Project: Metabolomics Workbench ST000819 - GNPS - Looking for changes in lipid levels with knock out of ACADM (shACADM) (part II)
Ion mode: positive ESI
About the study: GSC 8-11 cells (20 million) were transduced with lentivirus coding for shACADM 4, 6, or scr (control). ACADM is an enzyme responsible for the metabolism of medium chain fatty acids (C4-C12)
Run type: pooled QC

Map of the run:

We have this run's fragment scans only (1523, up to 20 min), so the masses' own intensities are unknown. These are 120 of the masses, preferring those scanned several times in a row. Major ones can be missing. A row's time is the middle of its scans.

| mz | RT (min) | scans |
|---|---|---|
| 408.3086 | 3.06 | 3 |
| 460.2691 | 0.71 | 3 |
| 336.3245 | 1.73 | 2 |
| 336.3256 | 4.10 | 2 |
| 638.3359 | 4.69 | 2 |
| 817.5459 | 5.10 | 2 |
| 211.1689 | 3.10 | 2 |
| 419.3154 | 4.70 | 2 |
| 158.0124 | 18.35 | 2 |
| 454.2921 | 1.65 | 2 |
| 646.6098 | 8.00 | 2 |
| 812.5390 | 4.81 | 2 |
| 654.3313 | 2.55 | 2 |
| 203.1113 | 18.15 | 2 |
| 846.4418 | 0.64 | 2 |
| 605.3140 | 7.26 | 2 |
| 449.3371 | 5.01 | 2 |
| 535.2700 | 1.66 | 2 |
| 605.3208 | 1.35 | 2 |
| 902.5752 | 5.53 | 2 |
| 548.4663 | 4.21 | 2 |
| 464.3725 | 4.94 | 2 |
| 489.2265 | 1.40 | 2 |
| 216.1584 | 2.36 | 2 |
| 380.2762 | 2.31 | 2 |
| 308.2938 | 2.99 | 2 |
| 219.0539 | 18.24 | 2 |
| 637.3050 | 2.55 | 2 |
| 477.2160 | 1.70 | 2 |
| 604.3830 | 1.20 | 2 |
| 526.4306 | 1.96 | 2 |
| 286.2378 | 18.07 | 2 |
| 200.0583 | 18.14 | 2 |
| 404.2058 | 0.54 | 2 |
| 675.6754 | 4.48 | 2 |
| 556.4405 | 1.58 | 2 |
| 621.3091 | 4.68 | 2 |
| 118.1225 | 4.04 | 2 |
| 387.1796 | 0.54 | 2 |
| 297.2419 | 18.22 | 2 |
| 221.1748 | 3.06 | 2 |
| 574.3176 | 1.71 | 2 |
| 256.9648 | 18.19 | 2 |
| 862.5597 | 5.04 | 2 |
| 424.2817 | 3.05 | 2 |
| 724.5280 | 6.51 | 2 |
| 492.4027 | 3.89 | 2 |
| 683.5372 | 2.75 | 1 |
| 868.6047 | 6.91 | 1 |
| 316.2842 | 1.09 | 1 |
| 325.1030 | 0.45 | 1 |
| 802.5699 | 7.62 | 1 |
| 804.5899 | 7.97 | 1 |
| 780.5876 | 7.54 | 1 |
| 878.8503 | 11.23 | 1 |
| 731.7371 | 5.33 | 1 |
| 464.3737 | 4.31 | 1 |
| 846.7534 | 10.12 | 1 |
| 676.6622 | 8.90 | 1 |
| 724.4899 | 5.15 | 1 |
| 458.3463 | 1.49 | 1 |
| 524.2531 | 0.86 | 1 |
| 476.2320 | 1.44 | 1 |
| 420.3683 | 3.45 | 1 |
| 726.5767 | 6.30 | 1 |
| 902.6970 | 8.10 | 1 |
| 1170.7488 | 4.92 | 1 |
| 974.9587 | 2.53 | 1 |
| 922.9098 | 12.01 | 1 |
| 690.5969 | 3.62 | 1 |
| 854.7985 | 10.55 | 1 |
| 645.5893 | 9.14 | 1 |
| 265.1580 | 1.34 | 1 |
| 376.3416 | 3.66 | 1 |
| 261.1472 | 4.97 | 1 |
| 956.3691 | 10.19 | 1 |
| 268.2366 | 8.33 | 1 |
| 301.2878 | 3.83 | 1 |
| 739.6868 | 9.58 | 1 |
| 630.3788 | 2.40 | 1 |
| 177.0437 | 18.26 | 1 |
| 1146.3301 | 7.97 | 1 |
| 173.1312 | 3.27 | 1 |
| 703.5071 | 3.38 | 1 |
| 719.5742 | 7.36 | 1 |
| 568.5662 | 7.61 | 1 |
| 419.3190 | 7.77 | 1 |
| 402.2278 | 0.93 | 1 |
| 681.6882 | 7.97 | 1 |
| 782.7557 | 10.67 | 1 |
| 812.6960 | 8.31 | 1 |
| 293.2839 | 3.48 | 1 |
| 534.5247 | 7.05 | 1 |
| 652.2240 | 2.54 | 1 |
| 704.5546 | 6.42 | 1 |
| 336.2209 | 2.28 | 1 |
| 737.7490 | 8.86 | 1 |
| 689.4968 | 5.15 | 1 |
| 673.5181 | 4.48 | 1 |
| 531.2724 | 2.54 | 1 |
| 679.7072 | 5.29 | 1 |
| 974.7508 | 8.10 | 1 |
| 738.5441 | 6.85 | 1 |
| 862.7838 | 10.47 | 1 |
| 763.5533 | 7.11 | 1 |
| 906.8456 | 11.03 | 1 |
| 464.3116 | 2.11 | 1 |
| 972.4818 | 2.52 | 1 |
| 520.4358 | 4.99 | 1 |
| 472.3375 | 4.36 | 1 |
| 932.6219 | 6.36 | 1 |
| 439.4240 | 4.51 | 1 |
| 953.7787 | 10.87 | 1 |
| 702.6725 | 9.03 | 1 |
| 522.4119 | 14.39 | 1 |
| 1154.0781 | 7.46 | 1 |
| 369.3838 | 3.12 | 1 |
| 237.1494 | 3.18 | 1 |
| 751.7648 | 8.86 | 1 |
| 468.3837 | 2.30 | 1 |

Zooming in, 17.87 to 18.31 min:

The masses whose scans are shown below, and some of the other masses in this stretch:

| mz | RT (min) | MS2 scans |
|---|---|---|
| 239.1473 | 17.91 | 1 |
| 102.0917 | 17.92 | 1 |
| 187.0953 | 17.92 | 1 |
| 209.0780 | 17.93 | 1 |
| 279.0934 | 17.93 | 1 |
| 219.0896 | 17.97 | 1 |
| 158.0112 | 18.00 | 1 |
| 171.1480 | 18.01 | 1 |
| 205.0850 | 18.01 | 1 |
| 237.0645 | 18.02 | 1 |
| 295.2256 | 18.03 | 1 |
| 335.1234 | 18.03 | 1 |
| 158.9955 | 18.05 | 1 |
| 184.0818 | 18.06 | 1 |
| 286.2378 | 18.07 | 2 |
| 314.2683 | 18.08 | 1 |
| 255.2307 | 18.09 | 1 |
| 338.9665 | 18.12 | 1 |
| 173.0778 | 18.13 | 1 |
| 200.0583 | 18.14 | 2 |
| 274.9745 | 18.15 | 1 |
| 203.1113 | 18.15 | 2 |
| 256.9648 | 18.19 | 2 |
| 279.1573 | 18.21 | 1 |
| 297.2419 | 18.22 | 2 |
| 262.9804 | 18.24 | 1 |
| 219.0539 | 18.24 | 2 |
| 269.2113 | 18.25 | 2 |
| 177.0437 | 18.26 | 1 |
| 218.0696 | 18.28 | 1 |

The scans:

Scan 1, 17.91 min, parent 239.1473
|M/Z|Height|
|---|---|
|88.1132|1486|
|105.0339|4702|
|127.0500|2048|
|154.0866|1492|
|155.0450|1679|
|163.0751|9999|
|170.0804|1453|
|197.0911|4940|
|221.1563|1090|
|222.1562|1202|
Not annotated.

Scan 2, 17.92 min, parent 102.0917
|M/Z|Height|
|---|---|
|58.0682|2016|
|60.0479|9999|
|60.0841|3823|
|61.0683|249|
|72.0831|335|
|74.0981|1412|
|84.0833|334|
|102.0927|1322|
Ion formula probably C5H12NO+. Some main peaks are unassigned, so the spectrum may be mixed.

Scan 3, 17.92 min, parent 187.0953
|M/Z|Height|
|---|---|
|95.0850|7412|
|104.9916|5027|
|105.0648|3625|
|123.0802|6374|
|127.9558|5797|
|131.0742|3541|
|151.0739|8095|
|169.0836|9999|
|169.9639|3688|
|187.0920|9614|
The ion is C9H15O4+. This scan alone may not settle the call.

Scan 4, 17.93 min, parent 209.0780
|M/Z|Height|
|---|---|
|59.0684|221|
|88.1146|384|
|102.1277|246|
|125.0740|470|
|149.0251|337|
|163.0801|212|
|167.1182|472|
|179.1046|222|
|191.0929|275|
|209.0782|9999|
Not annotated.

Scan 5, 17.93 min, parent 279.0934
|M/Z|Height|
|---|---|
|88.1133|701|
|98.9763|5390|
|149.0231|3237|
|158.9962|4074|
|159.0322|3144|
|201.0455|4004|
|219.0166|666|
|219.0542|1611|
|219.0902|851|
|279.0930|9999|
The ion is C18H16OP+. Some main peaks are unassigned, so the spectrum may be mixed.

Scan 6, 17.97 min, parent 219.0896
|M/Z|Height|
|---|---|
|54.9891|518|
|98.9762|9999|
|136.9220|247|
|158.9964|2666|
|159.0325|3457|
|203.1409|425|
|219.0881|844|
Reads as metal adduct ion.

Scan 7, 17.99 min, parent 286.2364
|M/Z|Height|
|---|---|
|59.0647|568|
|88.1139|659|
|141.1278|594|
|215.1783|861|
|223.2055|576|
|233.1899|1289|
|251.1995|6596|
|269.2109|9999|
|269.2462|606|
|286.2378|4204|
Ion formula probably C16H32NO3+.
Fragment ions: m/z 141.1278 C9H17O+; m/z 215.1783 C16H23+; m/z 223.2055 C15H27O+ (CH5NO2 lost); m/z 233.1899 C16H25O+ (2 H2O + NH3 lost); m/z 251.1995 C16H27O2+ (H2O + NH3 lost); m/z 269.2109 C16H29O3+ (NH3 lost); m/z 286.2378 precursor

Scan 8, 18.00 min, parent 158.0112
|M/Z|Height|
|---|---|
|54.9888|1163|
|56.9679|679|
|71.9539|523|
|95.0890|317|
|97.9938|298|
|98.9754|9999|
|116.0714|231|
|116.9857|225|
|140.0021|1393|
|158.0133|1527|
Reads as inorganic or metal-containing ion.

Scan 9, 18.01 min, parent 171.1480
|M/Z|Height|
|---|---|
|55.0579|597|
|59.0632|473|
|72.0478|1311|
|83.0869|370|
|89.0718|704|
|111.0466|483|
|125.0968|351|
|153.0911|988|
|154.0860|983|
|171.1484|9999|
Ion formula probably C9H19N2O+. This scan alone may not settle the call.

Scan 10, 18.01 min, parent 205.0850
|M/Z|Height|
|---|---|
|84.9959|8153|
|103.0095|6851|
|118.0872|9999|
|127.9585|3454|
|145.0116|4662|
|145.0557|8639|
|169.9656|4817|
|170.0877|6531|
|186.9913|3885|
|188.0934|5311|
Ion formula probably C12H13O3+. This spectrum alone may not be enough to confirm it. Some main peaks are unassigned, so the spectrum may be mixed.

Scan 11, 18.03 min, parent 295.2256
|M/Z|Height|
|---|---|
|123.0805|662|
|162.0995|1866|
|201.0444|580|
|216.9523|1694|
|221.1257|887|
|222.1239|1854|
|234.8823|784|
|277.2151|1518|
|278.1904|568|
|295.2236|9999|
Mass differences fit H2O to 277.2151.

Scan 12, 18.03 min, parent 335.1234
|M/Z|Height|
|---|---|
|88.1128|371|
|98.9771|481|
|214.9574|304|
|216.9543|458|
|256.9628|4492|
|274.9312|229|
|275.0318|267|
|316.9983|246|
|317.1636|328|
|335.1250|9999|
Ion formula probably C19H20NaO4+. Another ion of the same compound would help confirm this.

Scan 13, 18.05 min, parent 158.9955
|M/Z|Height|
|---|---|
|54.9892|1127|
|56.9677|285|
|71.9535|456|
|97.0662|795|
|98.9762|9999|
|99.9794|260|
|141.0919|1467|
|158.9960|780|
Reads as inorganic or metal-containing ion.

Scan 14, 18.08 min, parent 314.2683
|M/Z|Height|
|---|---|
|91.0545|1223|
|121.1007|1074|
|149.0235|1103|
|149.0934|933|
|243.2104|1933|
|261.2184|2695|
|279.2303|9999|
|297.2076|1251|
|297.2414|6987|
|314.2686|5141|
Ion formula probably C18H36NO3+. Another ion of the same compound would help confirm this.
Fragment ions: m/z 91.0545 C7H7+; m/z 121.1007 C9H13+; m/z 243.2104 C18H27+; m/z 279.2303 C18H31O2+ (H2O + NH3 lost); m/z 297.2414 C18H33O3+ (NH3 lost); m/z 314.2686 precursor

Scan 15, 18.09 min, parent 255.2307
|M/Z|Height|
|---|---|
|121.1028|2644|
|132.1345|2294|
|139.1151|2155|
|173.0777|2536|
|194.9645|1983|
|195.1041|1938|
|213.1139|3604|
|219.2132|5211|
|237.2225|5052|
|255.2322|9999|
No confident match or formula.

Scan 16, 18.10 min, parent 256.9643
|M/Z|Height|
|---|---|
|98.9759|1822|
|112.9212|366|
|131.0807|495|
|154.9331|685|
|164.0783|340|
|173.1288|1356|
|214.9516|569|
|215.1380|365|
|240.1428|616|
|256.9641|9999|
Reads as inorganic or metal-containing ion.

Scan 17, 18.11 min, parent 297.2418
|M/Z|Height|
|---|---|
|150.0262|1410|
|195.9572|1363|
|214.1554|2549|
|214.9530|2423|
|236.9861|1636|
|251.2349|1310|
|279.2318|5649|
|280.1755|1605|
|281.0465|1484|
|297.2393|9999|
Mass differences fit H2O to 279.2318.

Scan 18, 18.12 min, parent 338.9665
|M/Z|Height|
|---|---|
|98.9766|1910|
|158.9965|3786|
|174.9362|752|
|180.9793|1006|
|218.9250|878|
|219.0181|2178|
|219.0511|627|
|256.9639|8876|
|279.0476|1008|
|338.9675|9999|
Reads as inorganic or metal-containing ion. This scan alone may not settle the call.

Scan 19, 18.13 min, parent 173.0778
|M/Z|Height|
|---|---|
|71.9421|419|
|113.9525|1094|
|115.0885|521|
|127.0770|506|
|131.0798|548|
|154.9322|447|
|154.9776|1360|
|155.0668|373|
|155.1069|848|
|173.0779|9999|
Mass differences fit H2O to 155.0668.

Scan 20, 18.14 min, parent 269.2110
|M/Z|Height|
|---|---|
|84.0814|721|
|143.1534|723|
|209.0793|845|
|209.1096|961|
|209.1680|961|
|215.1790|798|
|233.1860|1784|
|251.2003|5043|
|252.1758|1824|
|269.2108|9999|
Mass differences fit H2O to 251.2003, 3 H2O to 215.1790.

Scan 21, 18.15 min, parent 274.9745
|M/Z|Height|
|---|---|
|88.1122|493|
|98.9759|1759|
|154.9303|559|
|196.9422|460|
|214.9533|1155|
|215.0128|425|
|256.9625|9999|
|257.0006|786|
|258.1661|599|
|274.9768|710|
Reads as inorganic or metal-containing ion.

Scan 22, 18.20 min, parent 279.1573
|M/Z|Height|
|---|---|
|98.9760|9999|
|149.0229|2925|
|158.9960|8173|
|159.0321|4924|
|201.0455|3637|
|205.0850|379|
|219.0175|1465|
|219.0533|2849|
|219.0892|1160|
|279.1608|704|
Reads as calcium adduct ion (CaC10H27N2O4+).

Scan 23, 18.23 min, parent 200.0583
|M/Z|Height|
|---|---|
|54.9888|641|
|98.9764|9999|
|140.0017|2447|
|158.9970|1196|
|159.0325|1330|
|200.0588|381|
Reads as calcium adduct ion (CaC7H14NO3+).

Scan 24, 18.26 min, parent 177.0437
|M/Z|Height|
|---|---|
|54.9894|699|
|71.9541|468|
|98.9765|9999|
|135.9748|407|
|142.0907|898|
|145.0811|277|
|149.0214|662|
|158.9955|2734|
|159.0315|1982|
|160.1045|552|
Reads as metal adduct ion.

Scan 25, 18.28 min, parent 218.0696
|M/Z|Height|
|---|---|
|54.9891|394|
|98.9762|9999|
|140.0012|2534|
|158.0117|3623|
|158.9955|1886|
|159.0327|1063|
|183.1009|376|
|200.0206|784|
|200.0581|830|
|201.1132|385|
Reads as calcium adduct ion (CaC7H16NO4+).

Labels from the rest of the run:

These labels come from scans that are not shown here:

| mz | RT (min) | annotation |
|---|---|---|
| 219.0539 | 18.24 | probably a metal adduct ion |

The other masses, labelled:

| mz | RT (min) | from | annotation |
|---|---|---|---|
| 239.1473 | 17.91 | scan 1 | unknown |
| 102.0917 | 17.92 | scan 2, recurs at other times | tentatively C5H12NO+ (the spectrum may be mixed) (perhaps background, or a peak's tail) |
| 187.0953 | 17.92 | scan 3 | probably C9H15O4+ |
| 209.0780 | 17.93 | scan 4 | unknown |
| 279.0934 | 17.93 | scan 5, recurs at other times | probably C18H16OP+ (the spectrum may be mixed) (perhaps background, or a peak's tail) |
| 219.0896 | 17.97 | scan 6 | probably a metal adduct ion |
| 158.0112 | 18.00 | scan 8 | probably an inorganic or metal-containing ion |
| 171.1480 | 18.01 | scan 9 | tentatively C9H19N2O+ |
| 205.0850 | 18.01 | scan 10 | tentatively C12H13O3+ (the spectrum may be mixed) |
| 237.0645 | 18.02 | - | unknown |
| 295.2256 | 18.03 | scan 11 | unknown |
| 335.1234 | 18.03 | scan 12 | tentatively C19H20NaO4+ |
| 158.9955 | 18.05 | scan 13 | probably an inorganic or metal-containing ion |
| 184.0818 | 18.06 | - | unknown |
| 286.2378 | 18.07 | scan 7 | tentatively C16H32NO3+ |
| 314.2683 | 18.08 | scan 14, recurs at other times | tentatively C18H36NO3+ (perhaps background, or a peak's tail) |
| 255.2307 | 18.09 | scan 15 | unknown |
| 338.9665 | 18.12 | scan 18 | probably an inorganic or metal-containing ion |
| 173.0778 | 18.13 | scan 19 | unknown |
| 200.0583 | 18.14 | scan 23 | probably a calcium adduct ion |
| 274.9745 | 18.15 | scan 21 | probably an inorganic or metal-containing ion |
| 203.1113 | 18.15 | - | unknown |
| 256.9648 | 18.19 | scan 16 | probably an inorganic or metal-containing ion |
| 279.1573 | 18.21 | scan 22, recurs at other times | probably a calcium adduct ion (perhaps background, or a peak's tail) |
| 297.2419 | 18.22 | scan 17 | unknown |
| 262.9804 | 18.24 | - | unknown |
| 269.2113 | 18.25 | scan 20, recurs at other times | unknown (perhaps background, or a peak's tail) |
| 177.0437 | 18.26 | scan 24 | probably a metal adduct ion |
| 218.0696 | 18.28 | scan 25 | probably a calcium adduct ion |